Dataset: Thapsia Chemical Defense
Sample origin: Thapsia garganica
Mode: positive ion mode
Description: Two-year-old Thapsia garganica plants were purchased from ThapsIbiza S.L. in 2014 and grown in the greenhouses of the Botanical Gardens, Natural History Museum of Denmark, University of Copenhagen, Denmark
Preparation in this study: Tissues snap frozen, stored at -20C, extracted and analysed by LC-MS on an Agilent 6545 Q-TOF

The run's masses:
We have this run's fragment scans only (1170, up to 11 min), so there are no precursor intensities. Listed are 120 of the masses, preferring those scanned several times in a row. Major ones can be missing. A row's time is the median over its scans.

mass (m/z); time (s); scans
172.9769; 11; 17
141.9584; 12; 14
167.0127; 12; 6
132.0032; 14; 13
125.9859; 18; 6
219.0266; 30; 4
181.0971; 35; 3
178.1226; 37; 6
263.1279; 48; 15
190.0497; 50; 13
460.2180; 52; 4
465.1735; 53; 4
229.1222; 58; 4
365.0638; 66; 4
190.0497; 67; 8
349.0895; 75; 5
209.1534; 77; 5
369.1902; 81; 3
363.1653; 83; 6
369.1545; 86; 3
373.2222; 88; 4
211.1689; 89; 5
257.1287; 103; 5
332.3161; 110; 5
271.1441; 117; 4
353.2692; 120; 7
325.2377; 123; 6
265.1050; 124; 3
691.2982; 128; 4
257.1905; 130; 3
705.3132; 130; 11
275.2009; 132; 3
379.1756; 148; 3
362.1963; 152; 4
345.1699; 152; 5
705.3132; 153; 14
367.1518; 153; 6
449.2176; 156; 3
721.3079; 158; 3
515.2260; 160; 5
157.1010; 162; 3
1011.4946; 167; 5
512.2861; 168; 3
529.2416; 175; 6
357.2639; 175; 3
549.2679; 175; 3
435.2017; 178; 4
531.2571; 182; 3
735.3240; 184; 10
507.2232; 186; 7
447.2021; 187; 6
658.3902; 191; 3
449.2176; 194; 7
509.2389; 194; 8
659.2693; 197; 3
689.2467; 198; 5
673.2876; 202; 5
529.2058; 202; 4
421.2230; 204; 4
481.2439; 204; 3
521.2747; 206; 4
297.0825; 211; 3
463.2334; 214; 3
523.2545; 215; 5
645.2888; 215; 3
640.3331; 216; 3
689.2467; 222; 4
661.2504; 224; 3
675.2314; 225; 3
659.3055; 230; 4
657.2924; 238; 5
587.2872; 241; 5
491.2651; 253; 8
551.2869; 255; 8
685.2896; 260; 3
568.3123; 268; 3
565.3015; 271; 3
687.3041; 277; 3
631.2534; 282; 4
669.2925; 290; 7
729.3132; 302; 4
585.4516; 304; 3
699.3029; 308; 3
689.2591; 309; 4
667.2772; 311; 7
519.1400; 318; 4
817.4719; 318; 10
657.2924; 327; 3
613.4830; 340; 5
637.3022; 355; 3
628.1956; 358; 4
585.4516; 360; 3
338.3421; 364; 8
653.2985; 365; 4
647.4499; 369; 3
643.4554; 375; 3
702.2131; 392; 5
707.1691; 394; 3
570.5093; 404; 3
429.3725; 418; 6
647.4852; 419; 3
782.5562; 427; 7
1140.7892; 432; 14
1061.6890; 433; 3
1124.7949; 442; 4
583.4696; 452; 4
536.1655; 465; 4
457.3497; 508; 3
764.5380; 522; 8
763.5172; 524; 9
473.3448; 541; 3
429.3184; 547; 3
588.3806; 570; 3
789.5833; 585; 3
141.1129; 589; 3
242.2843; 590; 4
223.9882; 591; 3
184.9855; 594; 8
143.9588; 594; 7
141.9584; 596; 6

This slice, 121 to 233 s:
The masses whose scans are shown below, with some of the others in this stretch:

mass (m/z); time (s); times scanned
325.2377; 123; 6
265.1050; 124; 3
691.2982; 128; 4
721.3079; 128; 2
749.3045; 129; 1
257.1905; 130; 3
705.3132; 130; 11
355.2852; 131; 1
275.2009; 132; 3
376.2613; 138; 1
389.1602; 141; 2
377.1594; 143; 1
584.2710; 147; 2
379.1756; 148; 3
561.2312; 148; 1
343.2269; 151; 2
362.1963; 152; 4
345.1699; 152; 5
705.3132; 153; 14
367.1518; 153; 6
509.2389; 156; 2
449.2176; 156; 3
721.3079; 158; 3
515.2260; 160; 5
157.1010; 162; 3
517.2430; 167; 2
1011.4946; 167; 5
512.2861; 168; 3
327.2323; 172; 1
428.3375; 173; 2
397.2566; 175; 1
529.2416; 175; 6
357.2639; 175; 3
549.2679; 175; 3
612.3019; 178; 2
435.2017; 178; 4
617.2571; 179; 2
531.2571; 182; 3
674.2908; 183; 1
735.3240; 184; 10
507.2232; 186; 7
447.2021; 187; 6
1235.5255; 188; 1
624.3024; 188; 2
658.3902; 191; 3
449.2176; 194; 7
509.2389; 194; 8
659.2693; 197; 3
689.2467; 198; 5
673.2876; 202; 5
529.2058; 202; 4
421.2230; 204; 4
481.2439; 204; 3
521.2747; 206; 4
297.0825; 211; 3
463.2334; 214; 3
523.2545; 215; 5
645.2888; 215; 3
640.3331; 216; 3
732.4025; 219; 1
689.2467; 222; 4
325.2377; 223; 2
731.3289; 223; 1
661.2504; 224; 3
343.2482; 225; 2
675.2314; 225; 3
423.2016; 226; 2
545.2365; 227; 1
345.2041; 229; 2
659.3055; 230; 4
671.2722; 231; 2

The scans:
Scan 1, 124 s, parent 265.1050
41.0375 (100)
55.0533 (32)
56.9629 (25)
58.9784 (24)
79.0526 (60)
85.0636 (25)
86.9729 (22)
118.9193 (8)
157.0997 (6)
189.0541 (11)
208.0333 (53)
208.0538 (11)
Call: Best ion formula, uncertain: C12H18NaO5+. A better scan would help confirm this. Confidence 0.74.
Peak formulas, by exact mass:
- 208.0333 C8H9NaO5+•
- 85.0636 C5H9O+
- 55.0533 C4H7+
- 41.0375 C3H5+

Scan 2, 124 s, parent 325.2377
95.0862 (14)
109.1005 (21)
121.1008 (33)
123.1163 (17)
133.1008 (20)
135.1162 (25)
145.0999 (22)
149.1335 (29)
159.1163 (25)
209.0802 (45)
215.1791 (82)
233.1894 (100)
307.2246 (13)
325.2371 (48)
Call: Probably MG 16:3, C19H32O4, as [M+H]+. Confidence 0.84.
Peak formulas, by exact mass:
- 325.2371 C19H33O4+ (precursor)
- 307.2246 C19H31O3+ loss of H2O
- 233.1894 C16H25O+ loss of C3H8O3
- 215.1791 C16H23+
- 159.1163 C12H15+
- 145.0999 C11H13+
- 135.1162 C10H15+
- 133.1008 C10H13+
- 123.1163 C9H15+
- 121.1008 C9H13+
- 109.1005 C8H13+
- 95.0862 C7H11+

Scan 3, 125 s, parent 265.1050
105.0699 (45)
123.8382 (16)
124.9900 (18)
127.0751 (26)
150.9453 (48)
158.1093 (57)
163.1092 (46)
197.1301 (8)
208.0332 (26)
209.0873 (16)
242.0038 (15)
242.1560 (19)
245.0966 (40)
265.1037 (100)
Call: Best ion formula, uncertain: C12H18NaO5+. A better scan would help confirm this.

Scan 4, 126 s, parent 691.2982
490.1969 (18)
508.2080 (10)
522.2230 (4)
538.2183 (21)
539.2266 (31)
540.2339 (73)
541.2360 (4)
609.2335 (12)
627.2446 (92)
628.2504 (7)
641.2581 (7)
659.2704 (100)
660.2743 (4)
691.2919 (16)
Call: C36H43N4O10+; most likely C36H42N4O10 as [M+H]+. No structure assigned. Confidence 0.78. Likely class: Tetrapyrroles and derivatives.
Peak formulas, by exact mass:
- 691.2919 C36H43N4O10+ (precursor)
- 659.2704 C35H39N4O9+ loss of CH4O
- 641.2581 C35H37N4O8+
- 627.2446 C34H35N4O8+
- 609.2335 C34H33N4O7+
- 490.1969 C27H28N3O6+
Chance of each structure for C36H42N4O10 [M+H]+:
- COC(=O)CCC1C(=C2c3[nH]c(Cc4[nH]c(C=O)c(C)c4CCO)c(C)c3C(=O)C2C(=O)OC)N=C(C=C2NC(=O)C(C(O)CO)=C2C)C1C (in silico): 0.17
- not listed: 0.83

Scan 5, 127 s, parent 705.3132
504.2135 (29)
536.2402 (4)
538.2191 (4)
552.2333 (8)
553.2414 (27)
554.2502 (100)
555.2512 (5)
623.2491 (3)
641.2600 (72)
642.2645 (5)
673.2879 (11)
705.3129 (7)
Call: Neutral losses: CH4O to 673.2879. Tentative formulas, best first: C38H49N4O5S2+, score 0.20. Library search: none.

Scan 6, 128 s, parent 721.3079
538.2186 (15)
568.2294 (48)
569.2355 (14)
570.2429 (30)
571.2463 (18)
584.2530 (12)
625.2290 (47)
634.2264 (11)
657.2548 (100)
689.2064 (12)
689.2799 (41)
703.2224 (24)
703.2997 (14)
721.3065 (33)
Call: Neutral losses: H2O to 703.2997, CH4O to 689.2799. Tentative formulas, best first: C37H45N4O11+, score 0.08. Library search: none.

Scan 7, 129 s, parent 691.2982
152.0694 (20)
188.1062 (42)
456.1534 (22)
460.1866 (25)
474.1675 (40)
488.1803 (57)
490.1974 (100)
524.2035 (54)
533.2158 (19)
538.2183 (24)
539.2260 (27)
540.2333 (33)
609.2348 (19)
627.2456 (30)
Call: C36H43N4O10+; most likely C36H42N4O10 as [M+H]+. No structure assigned. A better scan would help confirm this. Confidence 0.74.
Peak formulas, by exact mass:
- 627.2456 C34H35N4O8+
- 609.2348 C34H33N4O7+
- 490.1974 C27H28N3O6+
- 488.1803 C27H26N3O6+
- 474.1675 C26H24N3O6+
- 460.1866 C26H26N3O5+
- 456.1534 C26H22N3O5+
- 188.1062 C12H14NO+
- 152.0694 C8H10NO2+
Chance of each structure for C36H42N4O10 [M+H]+:
- COC(=O)CCC1C(=C2c3[nH]c(Cc4[nH]c(C=O)c(C)c4CCO)c(C)c3C(=O)C2C(=O)OC)N=C(C=C2NC(=O)C(C(O)CO)=C2C)C1C (in silico): 0.12
- not listed: 0.88

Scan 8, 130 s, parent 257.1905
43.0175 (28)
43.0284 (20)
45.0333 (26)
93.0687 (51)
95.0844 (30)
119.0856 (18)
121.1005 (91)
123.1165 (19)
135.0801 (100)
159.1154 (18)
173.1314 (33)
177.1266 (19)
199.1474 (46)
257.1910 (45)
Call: The ion is C18H25O+. Confidence 1.00. Likely class: Prenol lipids.
Peak formulas, by exact mass:
- 257.1910 C18H25O+ (precursor)
- 199.1474 C15H19+ loss of C3H6O
- 177.1266 C12H17O+ loss of C6H8
- 173.1314 C13H17+ loss of C5H8O
- 159.1154 C12H15+ loss of C6H10O
- 135.0801 C9H11O+
- 123.1165 C9H15+
- 121.1005 C9H13+
- 119.0856 C9H11+
- 95.0844 C7H11+
- 93.0687 C7H9+
- 45.0333 C2H5O+
- 43.0175 C2H3O+

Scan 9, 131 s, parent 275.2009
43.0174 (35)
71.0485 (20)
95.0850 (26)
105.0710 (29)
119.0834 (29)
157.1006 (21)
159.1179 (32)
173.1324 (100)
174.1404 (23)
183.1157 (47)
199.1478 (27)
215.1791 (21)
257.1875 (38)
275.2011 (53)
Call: The ion is C18H27O2+. Confidence 1.00.
Peak formulas, by exact mass:
- 275.2011 C18H27O2+ (precursor)
- 257.1875 C18H25O+ loss of H2O
- 215.1791 C16H23+ loss of C2H4O2
- 199.1478 C15H19+ loss of C3H8O2
- 174.1404 C13H18+•
- 173.1324 C13H17+
- 157.1006 C12H13+
- 95.0850 C7H11+
- 71.0485 C4H7O+
- 43.0174 C2H3O+
Chance of each structure for C18H26O2 [M+H]+:
- CC(=O)C=CC=C(C)C=CC12OC1(C)CCCC2(C)C: 0.21
- CC(=O)C=CC=C(C)C=CC1=C(C)C(O)CCC1(C)C: 0.06
- Nandrolone, CC12CCC3C4CCC(=O)C=C4CCC3C1CCC2O: 0.05
- not listed: 0.68

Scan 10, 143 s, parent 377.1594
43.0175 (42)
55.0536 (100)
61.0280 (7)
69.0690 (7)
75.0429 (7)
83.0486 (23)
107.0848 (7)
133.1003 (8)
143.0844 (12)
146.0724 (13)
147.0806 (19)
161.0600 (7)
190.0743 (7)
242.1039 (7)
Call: C20H25O7+; most likely C20H24O7 as [M+H]+. No structure assigned. Confidence 0.92.
Peak formulas, by exact mass:
- 161.0600 C10H9O2+
- 147.0806 C10H11O+
- 146.0724 C10H10O+•
- 143.0844 C11H11+
- 133.1003 C10H13+
- 107.0848 C8H11+
- 83.0486 C5H7O+
- 75.0429 C3H7O2+
- 69.0690 C5H9+
- 61.0280 C2H5O2+
- 55.0536 C4H7+
- 43.0175 C2H3O+

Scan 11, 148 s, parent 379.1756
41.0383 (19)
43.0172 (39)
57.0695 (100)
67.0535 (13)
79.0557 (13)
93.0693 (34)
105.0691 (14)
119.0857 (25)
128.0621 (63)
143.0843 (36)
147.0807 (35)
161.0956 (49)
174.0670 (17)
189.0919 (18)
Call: C20H27O7+; most likely C20H26O7 as [M+H]+. No structure assigned. Confidence 0.75.
Peak formulas, by exact mass:
- 189.0919 C12H13O2+
- 174.0670 C11H10O2+•
- 161.0956 C11H13O+
- 147.0807 C10H11O+
- 143.0843 C11H11+
- 128.0621 C10H8+•
- 119.0857 C9H11+
- 105.0691 C8H9+
- 93.0693 C7H9+
- 67.0535 C5H7+
- 57.0695 C4H9+
- 43.0172 C2H3O+
- 41.0383 C3H5+
Chance of each structure for C20H26O7 [M+H]+:
- Stizolicin, C=C1C(=O)OC2C1C(OC(=O)C(=CCO)CO)CC(C)=CCCC1(C)OC21: 0.19
- not listed: 0.81

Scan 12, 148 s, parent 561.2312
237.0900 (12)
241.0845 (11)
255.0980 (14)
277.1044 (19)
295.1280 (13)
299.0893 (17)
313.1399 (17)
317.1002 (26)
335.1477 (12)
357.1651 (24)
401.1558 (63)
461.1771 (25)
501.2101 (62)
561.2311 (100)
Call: C27H38NaO11+; most likely C27H38O11 as [M+Na]+. No structure assigned. Confidence 0.97.
Peak formulas, by exact mass:
- 561.2311 C27H38NaO11+ (precursor)
- 357.1651 C19H26NaO5+
- 313.1399 C17H22NaO4+
- 295.1280 C17H20NaO3+
- 255.0980 C14H16NaO3+
- 237.0900 C16H13O2+
Chance of each structure for C27H38O11 [M+Na]+:
- CC=C(C)C(=O)OC1C(C)=C2C(C1OC(=O)CC(C)C)C(C)(OC(C)=O)CC(O)C1(O)C2OC(=O)C1(C)O: 0.18
- not listed: 0.82

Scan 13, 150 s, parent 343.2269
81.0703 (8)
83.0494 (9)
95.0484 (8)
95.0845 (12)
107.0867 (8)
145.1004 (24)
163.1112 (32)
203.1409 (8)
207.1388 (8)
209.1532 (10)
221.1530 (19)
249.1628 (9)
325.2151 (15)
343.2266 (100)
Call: The ion is C22H31O3+. Confidence 1.00.
Peak formulas, by exact mass:
- 343.2266 C22H31O3+ (precursor)
- 325.2151 C22H29O2+ loss of H2O
- 249.1628 C19H21+
- 221.1530 C14H21O2+
- 209.1532 C13H21O2+
- 207.1388 C13H19O2+
- 163.1112 C11H15O+
- 145.1004 C11H13+
- 95.0845 C7H11+
- 95.0484 C6H7O+
- 83.0494 C5H7O+
- 81.0703 C6H9+
Chance of each structure:
- 6alpha-Methylpregn-4-ene-3,11,20-trione, CC(=O)C1CCC2C3CC(C)C4=CC(=O)CCC4(C)C3C(=O)CC12C as [M+H]+: 0.27
- CC1CC2=CC(=O)CCC2C2CCC3(C)C(CCC34CCC(=O)O4)C12 as [M+H]+: 0.15
- 2alpha-Methylpregn-4-ene-3,11,20-trione, CC(=O)C1CCC2C3CCC4=CC(=O)C(C)CC4(C)C3C(=O)CC12C as [M+H]+: 0.13
- CC1CC2(C)C(CCC23CCC(=O)O3)C2CCC3=CC(=O)CCC3C12 as [M+H]+: 0.07
- Iloprost, CC#CCC(C)C(O)C=CC1C(O)CC2CC(=CCCCC(=O)O)CC21 as [M+H-H2O]+: 0.07
- not listed: 0.31

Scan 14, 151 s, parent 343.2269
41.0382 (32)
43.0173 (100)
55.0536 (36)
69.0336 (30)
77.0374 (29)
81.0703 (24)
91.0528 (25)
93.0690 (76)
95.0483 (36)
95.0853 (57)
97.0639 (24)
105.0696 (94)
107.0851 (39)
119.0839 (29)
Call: C22H31O3+; most likely C22H30O3 as [M+H]+. No structure assigned. Confidence 0.84.
Peak formulas, by exact mass:
- 107.0851 C8H11+
- 105.0696 C8H9+
- 97.0639 C6H9O+
- 95.0853 C7H11+
- 95.0483 C6H7O+
- 93.0690 C7H9+
- 81.0703 C6H9+
- 77.0374 C6H5+
- 69.0336 C4H5O+
- 55.0536 C4H7+
- 43.0173 C2H3O+
- 41.0382 C3H5+
Chance of each structure for C22H30O3 [M+H]+:
- 6alpha-Methylpregn-4-ene-3,11,20-trione, CC(=O)C1CCC2C3CC(C)C4=CC(=O)CCC4(C)C3C(=O)CC12C: 0.07
- megestrol, CC(=O)C1(O)CCC2C3C=C(C)C4=CC(=O)CCC4(C)C3CCC21C: 0.05
- CC(=O)C1CCC2C3CC(C)C4=CC(=O)CC(=O)C4(C)C3CCC12C: 0.05
- CC(=O)C1C(C)CC2C3CCC4=CC(=O)CCC4(C)C3C(=O)CC21C: 0.04
- not listed: 0.79

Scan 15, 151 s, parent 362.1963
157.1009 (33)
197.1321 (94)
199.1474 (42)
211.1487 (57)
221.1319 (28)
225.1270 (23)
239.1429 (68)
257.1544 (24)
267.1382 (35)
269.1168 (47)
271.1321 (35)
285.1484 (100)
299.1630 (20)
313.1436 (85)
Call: Reads as calcium adduct ion (CaC16H34O6+). Confidence 0.77.

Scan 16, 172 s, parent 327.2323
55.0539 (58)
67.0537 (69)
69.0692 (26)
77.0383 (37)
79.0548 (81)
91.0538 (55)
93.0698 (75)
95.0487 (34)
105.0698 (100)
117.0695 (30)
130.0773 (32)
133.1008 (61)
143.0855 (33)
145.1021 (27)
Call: C22H31O2+; most likely C22H30O2 as [M+H]+. No structure assigned. Confidence 0.84.
Peak formulas, by exact mass:
- 143.0855 C11H11+
- 133.1008 C10H13+
- 130.0773 C10H10+•
- 117.0695 C9H9+
- 105.0698 C8H9+
- 95.0487 C6H7O+
- 93.0698 C7H9+
- 91.0538 C7H7+
- 79.0548 C6H7+
- 77.0383 C6H5+
- 69.0692 C5H9+
- 67.0537 C5H7+
- 55.0539 C4H7+

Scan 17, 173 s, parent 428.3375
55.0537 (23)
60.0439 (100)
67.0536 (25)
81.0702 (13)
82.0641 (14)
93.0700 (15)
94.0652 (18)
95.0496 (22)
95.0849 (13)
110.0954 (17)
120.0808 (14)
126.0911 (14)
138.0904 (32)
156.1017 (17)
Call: Best ion formula, uncertain: C24H46NO5+. Confidence 0.59.
Peak formulas, by exact mass:
- 156.1017 C8H14NO2+
- 138.0904 C8H12NO+
- 126.0911 C7H12NO+
- 120.0808 C8H10N+
- 110.0954 C7H12N+
- 95.0849 C7H11+
- 95.0496 C6H7O+
- 94.0652 C6H8N+
- 93.0700 C7H9+
- 82.0641 C5H8N+
- 81.0702 C6H9+
- 67.0536 C5H7+
- 60.0439 C2H6NO+
- 55.0537 C4H7+

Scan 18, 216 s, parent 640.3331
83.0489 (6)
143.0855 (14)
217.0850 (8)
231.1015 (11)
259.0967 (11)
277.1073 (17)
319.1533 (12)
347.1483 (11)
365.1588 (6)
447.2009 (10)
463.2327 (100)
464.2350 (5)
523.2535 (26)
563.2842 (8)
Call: C32H50NO12+; most likely C32H46O12 as [M+NH4]+. No structure assigned. Confidence 0.81.
Peak formulas, by exact mass:
- 563.2842 C30H43O10+ loss of C2H7NO2
- 523.2535 C27H39O10+
- 463.2327 C25H35O8+
- 447.2009 C24H31O8+
- 365.1588 C19H25O7+
- 347.1483 C19H23O6+
- 319.1533 C18H23O5+
- 277.1073 C15H17O5+
- 259.0967 C15H15O4+
- 231.1015 C14H15O3+
- 217.0850 C13H13O3+
- 143.0855 C11H11+
- 83.0489 C5H7O+
Chance of each structure for C32H46O12 [M+NH4]+:
- thapsigargicin, CC=C(C)C(=O)OC1C(C)=C2C(C1OC(=O)CCCCC)C(C)(OC(C)=O)CC(OC(=O)CCC)C1(O)C2OC(=O)C1(C)O: 0.49
- not listed: 0.51

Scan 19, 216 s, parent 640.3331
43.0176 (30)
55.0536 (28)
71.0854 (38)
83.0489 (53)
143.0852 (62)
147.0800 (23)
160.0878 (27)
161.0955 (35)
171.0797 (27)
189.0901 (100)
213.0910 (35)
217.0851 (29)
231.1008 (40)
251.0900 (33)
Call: [M+NH4]+ of C32H46O12; a weak lead is thapsigargicin, CC=C(C)C(=O)OC1C(C)=C2C(C1OC(=O)CCCCC)C(C)(OC(C)=O)CC(OC(=O)CCC)C1(O)C2OC(=O)C1(C)O or something close to it. Confidence 0.51.
Peak formulas, by exact mass:
- 251.0900 C13H15O5+
- 231.1008 C14H15O3+
- 217.0851 C13H13O3+
- 213.0910 C14H13O2+
- 189.0901 C12H13O2+
- 171.0797 C12H11O+
- 161.0955 C11H13O+
- 160.0878 C11H12O+•
- 147.0800 C10H11O+
- 143.0852 C11H11+
- 83.0489 C5H7O+
- 71.0854 C5H11+
- 55.0536 C4H7+
- 43.0176 C2H3O+
Chance of each structure for C32H46O12 [M+NH4]+:
- thapsigargicin, CC=C(C)C(=O)OC1C(C)=C2C(C1OC(=O)CCCCC)C(C)(OC(C)=O)CC(OC(=O)CCC)C1(O)C2OC(=O)C1(C)O: 0.38
- CC=C(C)C(=O)OC1C(C)=C2C(C1OC(=O)CCCC)C(C)(OC(C)=O)CC(OC(=O)C(C)CC)C1(O)C2OC(=O)C1(C)O: 0.07
- not listed: 0.55

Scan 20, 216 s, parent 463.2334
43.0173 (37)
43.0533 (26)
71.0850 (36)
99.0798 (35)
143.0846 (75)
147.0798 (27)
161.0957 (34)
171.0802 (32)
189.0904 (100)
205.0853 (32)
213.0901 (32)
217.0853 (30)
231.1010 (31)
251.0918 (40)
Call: Best ion formula, uncertain: C25H35O8+. A better scan would help confirm this. Confidence 0.80.
Peak formulas, by exact mass:
- 251.0918 C13H15O5+
- 231.1010 C14H15O3+
- 217.0853 C13H13O3+
- 213.0901 C14H13O2+
- 205.0853 C12H13O3+
- 189.0904 C12H13O2+
- 171.0802 C12H11O+
- 161.0957 C11H13O+
- 147.0798 C10H11O+
- 143.0846 C11H11+
- 99.0798 C6H11O+
- 71.0850 C5H11+
- 43.0533 C3H7+
- 43.0173 C2H3O+

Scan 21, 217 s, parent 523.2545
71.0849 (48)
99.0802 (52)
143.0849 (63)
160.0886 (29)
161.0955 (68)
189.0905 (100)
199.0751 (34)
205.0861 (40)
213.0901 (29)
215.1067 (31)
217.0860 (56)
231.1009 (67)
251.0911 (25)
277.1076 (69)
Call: C27H39O10+; most likely C27H38O10 as [M+H]+. No structure assigned. Confidence 0.70.
Peak formulas, by exact mass:
- 277.1076 C15H17O5+
- 251.0911 C13H15O5+
- 231.1009 C14H15O3+
- 217.0860 C13H13O3+
- 215.1067 C14H15O2+
- 213.0901 C14H13O2+
- 205.0861 C12H13O3+
- 199.0751 C13H11O2+
- 189.0905 C12H13O2+
- 161.0955 C11H13O+
- 160.0886 C11H12O+•
- 143.0849 C11H11+
- 99.0802 C6H11O+
- 71.0849 C5H11+

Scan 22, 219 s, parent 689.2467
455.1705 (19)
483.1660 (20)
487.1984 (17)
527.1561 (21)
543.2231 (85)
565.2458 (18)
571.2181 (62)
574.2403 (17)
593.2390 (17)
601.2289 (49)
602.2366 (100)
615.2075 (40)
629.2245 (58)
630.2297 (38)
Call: Neutral losses: C2H4O2 to 629.2245. Tentative formulas, best first: C34H41O15+, score 0.21; C38H38N2NaO9+, score 0.14. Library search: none.

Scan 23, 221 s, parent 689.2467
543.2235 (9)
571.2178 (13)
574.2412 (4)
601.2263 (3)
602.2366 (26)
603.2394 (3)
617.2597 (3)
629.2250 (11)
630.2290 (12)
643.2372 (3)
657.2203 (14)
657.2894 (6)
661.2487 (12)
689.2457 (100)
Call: Neutral losses: CO to 661.2487, CH4O to 657.2203, CH2O2 to 643.2372, C2H4O2 to 629.2250. Tentative formulas, best first: C38H38N2NaO9+, score 0.41; C34H41O15+, score 0.20; C31H45O15S+, score 0.10. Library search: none.

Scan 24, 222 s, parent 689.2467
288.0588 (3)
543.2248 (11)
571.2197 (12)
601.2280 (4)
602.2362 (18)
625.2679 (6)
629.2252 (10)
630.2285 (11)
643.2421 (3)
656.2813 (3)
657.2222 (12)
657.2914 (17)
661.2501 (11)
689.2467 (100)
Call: Neutral losses: CO to 661.2501, CH4O to 657.2222, CH2O2 to 643.2421, C2H4O2 to 629.2252. No formula scored well. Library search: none.

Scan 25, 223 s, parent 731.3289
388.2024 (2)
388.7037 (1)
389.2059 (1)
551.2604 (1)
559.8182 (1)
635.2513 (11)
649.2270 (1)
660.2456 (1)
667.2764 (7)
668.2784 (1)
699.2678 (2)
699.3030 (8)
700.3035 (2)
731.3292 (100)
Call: C39H47N4O10+; most likely C39H46N4O10 as [M+H]+. No structure assigned. Confidence 0.78.
Peak formulas, by exact mass:
- 731.3292 C39H47N4O10+ (precursor)
- 699.3030 C38H43N4O9+ loss of CH4O
- 667.2764 C37H39N4O8+
- 635.2513 C36H35N4O7+
- 389.2059 C21H29N2O5+

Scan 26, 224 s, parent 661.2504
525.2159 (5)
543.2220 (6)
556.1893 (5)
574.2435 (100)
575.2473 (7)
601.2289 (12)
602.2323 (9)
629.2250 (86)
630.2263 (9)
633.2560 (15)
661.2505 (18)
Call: Neutral losses: CO to 633.2560, CH4O to 629.2250, C2H4O2 to 601.2289. Tentative formulas, best first: C33H41O14+, score 0.22. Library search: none.

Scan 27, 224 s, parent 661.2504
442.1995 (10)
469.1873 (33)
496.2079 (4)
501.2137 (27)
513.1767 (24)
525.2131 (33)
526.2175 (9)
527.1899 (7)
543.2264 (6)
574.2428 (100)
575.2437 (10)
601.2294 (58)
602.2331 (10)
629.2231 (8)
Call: Best ion formula, uncertain: C34H37N4O10+. Confidence 0.53.
Peak formulas, by exact mass:
- 629.2231 C33H33N4O9+ loss of CH4O
- 601.2294 C32H33N4O8+ loss of C2H4O2
- 574.2428 C33H36NO8+ loss of CHN3O2
- 543.2264 C30H31N4O6+

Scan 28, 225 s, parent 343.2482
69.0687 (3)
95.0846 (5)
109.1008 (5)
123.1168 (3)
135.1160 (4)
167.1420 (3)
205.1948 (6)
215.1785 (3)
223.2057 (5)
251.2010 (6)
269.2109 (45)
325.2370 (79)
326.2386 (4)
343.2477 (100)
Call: C19H35O5+; most likely C19H34O5 as [M+H]+. No structure assigned. Confidence 0.80.
Peak formulas, by exact mass:
- 343.2477 C19H35O5+ (precursor)
- 325.2370 C19H33O4+ loss of H2O
- 269.2109 C16H29O3+ loss of C3H6O2
- 251.2010 C16H27O2+ loss of C3H8O3
- 223.2057 C15H27O+
- 215.1785 C16H23+
- 205.1948 C15H25+
- 135.1160 C10H15+
- 123.1168 C9H15+
- 109.1008 C8H13+
- 95.0846 C7H11+
Chance of each structure for C19H34O5 [M+H]+:
- 2-(hydroxymethyl)-1,4-dioxacycloicosane-5,20-dione, O=C1CCCCCCCCCCCCCCC(=O)OC(CO)CO1: 0.15
- 3-hydroxy-1,5-dioxacyclohenicosane-6,21-dione, O=C1CCCCCCCCCCCCCCC(=O)OCC(O)CO1: 0.05
- not listed: 0.80

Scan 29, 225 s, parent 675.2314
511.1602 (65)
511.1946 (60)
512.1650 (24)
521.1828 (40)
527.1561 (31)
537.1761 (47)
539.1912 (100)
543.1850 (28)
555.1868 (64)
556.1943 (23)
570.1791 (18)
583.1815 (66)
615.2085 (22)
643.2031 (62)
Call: Neutral losses: CH4O to 643.2031, C2H4O2 to 615.2085, C5H8O4 to 543.1850. Tentative formulas, best first: C33H39O15+, score 0.24. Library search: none.

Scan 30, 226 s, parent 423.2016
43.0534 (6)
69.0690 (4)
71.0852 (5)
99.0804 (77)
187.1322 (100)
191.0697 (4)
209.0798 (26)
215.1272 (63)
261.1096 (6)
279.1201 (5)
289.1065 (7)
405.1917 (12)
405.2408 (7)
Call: Best ion formula, uncertain: C22H31O8+. A better scan would help confirm this. Confidence 0.79.
Peak formulas, by exact mass:
- 405.1917 C22H29O7+ loss of H2O
- 289.1065 C16H17O5+
- 279.1201 C15H19O5+
- 261.1096 C15H17O4+
- 215.1272 C11H19O4+
- 209.0798 C11H13O4+
- 191.0697 C11H11O3+
- 187.1322 C10H19O3+
- 99.0804 C6H11O+
- 71.0852 C5H11+
- 69.0690 C5H9+
- 43.0534 C3H7+

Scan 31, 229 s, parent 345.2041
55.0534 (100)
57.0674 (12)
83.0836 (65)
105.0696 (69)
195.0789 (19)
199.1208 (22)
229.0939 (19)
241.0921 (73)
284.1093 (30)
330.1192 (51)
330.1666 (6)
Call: Best ion formula, uncertain: C19H30NaO4+. A better scan would help confirm this. Some main peaks are unassigned, so the spectrum may be mixed.

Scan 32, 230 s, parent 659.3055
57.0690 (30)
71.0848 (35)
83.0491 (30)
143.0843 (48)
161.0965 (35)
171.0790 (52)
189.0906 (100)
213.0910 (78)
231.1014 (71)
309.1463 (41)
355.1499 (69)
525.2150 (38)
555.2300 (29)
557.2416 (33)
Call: C33H48NaO12+; most likely C33H48O12 as [M+Na]+. No structure assigned. A better scan would help confirm this. Confidence 0.78.
Peak formulas, by exact mass:
- 231.1014 C14H15O3+
- 213.0910 C14H13O2+
- 189.0906 C12H13O2+
- 171.0790 C12H11O+
- 161.0965 C11H13O+
- 143.0843 C11H11+
- 83.0491 C5H7O+
- 71.0848 C5H11+
- 57.0690 C4H9+
Chance of each structure for C33H48O12 [M+Na]+:
- CC=C(C)C(=O)OC1C(C)=C2C(C1OC(=O)CCCCCC)C(C)(OC(C)=O)CC(OC(=O)CCC)C1(O)C2OC(=O)C1(C)O (in silico): 0.08
- CC=C(C)C(=O)OC1C(C)=C2C(C1OC(=O)CCCCCCC)C(C)(OC(C)=O)CC(OC(=O)CC)C1(O)C2OC(=O)C1(C)O: 0.06
- CC=C(C)C(=O)OC1C(C)=C2C(C1OC(=O)CCCCC)C(C)(OC(C)=O)CC(OC(=O)CCC)C1(O)C2OC2OCOC21C: 0.04
- not listed: 0.82

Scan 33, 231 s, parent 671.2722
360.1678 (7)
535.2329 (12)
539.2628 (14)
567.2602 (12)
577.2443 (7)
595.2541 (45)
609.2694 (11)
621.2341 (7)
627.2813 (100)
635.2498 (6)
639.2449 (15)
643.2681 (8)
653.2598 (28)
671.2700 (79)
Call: Best ion formula, uncertain: C36H39N4O9+. Confidence 0.56. Likely class: Tetrapyrroles and derivatives.
Peak formulas, by exact mass:
- 671.2700 C36H39N4O9+ (precursor)
- 653.2598 C36H37N4O8+ loss of H2O
- 639.2449 C35H35N4O8+ loss of CH4O
- 635.2498 C36H35N4O7+ loss of 2 H2O
- 627.2813 C35H39N4O7+ loss of CO2
- 621.2341 C35H33N4O7+
- 609.2694 C35H37N4O6+ loss of CH2O3
- 595.2541 C34H35N4O6+ loss of C2H4O3

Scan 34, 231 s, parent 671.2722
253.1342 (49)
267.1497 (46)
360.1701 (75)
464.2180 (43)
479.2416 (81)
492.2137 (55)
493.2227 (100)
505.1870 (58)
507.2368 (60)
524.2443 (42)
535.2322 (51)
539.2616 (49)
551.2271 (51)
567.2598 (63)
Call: No formula scored well. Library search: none.

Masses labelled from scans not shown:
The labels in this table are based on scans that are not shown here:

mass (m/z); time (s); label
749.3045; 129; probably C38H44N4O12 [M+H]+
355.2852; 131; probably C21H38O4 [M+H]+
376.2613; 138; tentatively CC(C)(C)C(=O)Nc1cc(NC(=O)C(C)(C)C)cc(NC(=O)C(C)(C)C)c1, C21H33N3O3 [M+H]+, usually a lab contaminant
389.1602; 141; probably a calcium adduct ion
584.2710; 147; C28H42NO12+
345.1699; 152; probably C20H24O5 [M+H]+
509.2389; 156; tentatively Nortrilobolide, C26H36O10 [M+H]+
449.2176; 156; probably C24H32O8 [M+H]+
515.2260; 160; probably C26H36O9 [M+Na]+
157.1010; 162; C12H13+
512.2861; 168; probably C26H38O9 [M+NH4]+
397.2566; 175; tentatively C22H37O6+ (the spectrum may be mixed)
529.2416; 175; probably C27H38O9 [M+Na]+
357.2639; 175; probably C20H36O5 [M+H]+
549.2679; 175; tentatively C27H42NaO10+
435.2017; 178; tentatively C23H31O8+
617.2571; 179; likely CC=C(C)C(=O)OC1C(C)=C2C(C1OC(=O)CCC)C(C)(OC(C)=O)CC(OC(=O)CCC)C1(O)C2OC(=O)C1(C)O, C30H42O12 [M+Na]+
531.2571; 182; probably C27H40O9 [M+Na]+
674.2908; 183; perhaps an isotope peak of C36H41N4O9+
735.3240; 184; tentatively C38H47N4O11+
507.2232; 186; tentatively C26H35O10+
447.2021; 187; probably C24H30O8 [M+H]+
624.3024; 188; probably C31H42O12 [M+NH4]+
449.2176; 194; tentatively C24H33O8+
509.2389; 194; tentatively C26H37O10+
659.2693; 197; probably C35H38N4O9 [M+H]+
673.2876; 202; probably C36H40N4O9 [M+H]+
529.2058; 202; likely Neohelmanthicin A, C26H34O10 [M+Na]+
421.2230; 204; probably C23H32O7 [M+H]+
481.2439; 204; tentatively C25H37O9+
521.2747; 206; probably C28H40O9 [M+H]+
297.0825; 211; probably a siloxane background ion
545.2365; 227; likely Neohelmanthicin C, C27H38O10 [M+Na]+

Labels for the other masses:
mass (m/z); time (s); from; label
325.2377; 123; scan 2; likely MG 16:3, C19H32O4 [M+H]+
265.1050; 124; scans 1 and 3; tentatively C12H18NaO5+
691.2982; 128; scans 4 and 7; probably C36H42N4O10 [M+H]+
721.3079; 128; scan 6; unlabelled
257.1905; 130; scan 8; C18H25O+
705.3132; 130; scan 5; unlabelled
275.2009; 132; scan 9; C18H27O2+
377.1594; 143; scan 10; probably C20H24O7 [M+H]+
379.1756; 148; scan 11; probably C20H26O7 [M+H]+
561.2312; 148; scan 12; probably C27H38O11 [M+Na]+
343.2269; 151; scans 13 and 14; probably C22H30O3 [M+H]+
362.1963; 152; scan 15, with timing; probably [M+NH4]+ of the molecule that gives 345.1699 (C20H24O5)
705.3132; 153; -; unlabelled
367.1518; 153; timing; probably [M+Na]+ of the molecule that gives 345.1699 (C20H24O5)
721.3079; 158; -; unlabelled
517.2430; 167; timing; probably [M+Na]+ of the molecule that gives 512.2861 (C26H38O9)
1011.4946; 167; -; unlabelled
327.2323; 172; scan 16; probably C22H30O2 [M+H]+
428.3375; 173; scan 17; tentatively C24H46NO5+
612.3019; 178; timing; probably [M+NH4]+ of the molecule that gives 617.2571 (C30H42O12)
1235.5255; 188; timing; probably [2M+Na]+ of the molecule that gives 624.3024 (C31H42O12)
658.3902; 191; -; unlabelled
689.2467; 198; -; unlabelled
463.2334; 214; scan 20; tentatively C25H35O8+
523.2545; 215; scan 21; probably C27H38O10 [M+H]+
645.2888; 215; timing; probably [M+Na]+ of the molecule that gives 640.3331 (tentatively thapsigargicin or an isomer)
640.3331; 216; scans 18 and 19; tentatively thapsigargicin or an isomer, C32H46O12 [M+NH4]+
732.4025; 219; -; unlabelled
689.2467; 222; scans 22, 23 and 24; unlabelled
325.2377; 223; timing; probably [M+H-H2O]+ of the molecule that gives 343.2482 (C19H34O5)
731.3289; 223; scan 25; probably C39H46N4O10 [M+H]+
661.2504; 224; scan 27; tentatively C34H37N4O10+
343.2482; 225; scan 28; probably C19H34O5 [M+H]+
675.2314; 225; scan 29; unlabelled
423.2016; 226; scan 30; tentatively C22H31O8+
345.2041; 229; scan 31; tentatively C19H30NaO4+ (the spectrum may be mixed)
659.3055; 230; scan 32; probably C33H48O12 [M+Na]+
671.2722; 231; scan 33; tentatively C36H39N4O9+

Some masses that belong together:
- At 152 s, 3 masses probably come from one molecule, C20H24O5: 345.1699 [M+H]+, 367.1518 [M+Na]+ and 362.1963 [M+NH4]+.
- At 168 s, 2 masses probably come from one molecule, C26H38O9: 512.2861 [M+NH4]+ and 517.2430 [M+Na]+.
- At 179 s, 2 masses probably come from one molecule, likely CC=C(C)C(=O)OC1C(C)=C2C(C1OC(=O)CCC)C(C)(OC(C)=O)CC(OC(=O)CCC)C1(O)C2OC(=O)C1(C)O (C30H42O12): 617.2571 [M+Na]+ and 612.3019 [M+NH4]+.
- At 188 s, 2 masses probably come from one molecule, C31H42O12: 624.3024 [M+NH4]+ and 1235.5255 [2M+Na]+.
- At 216 s, 2 masses probably come from one molecule, tentatively thapsigargicin or an isomer (C32H46O12): 640.3331 [M+NH4]+ and 645.2888 [M+Na]+.
- At 225 s, 2 masses probably come from one molecule, C19H34O5: 343.2482 [M+H]+ and 325.2377 [M+H-H2O]+.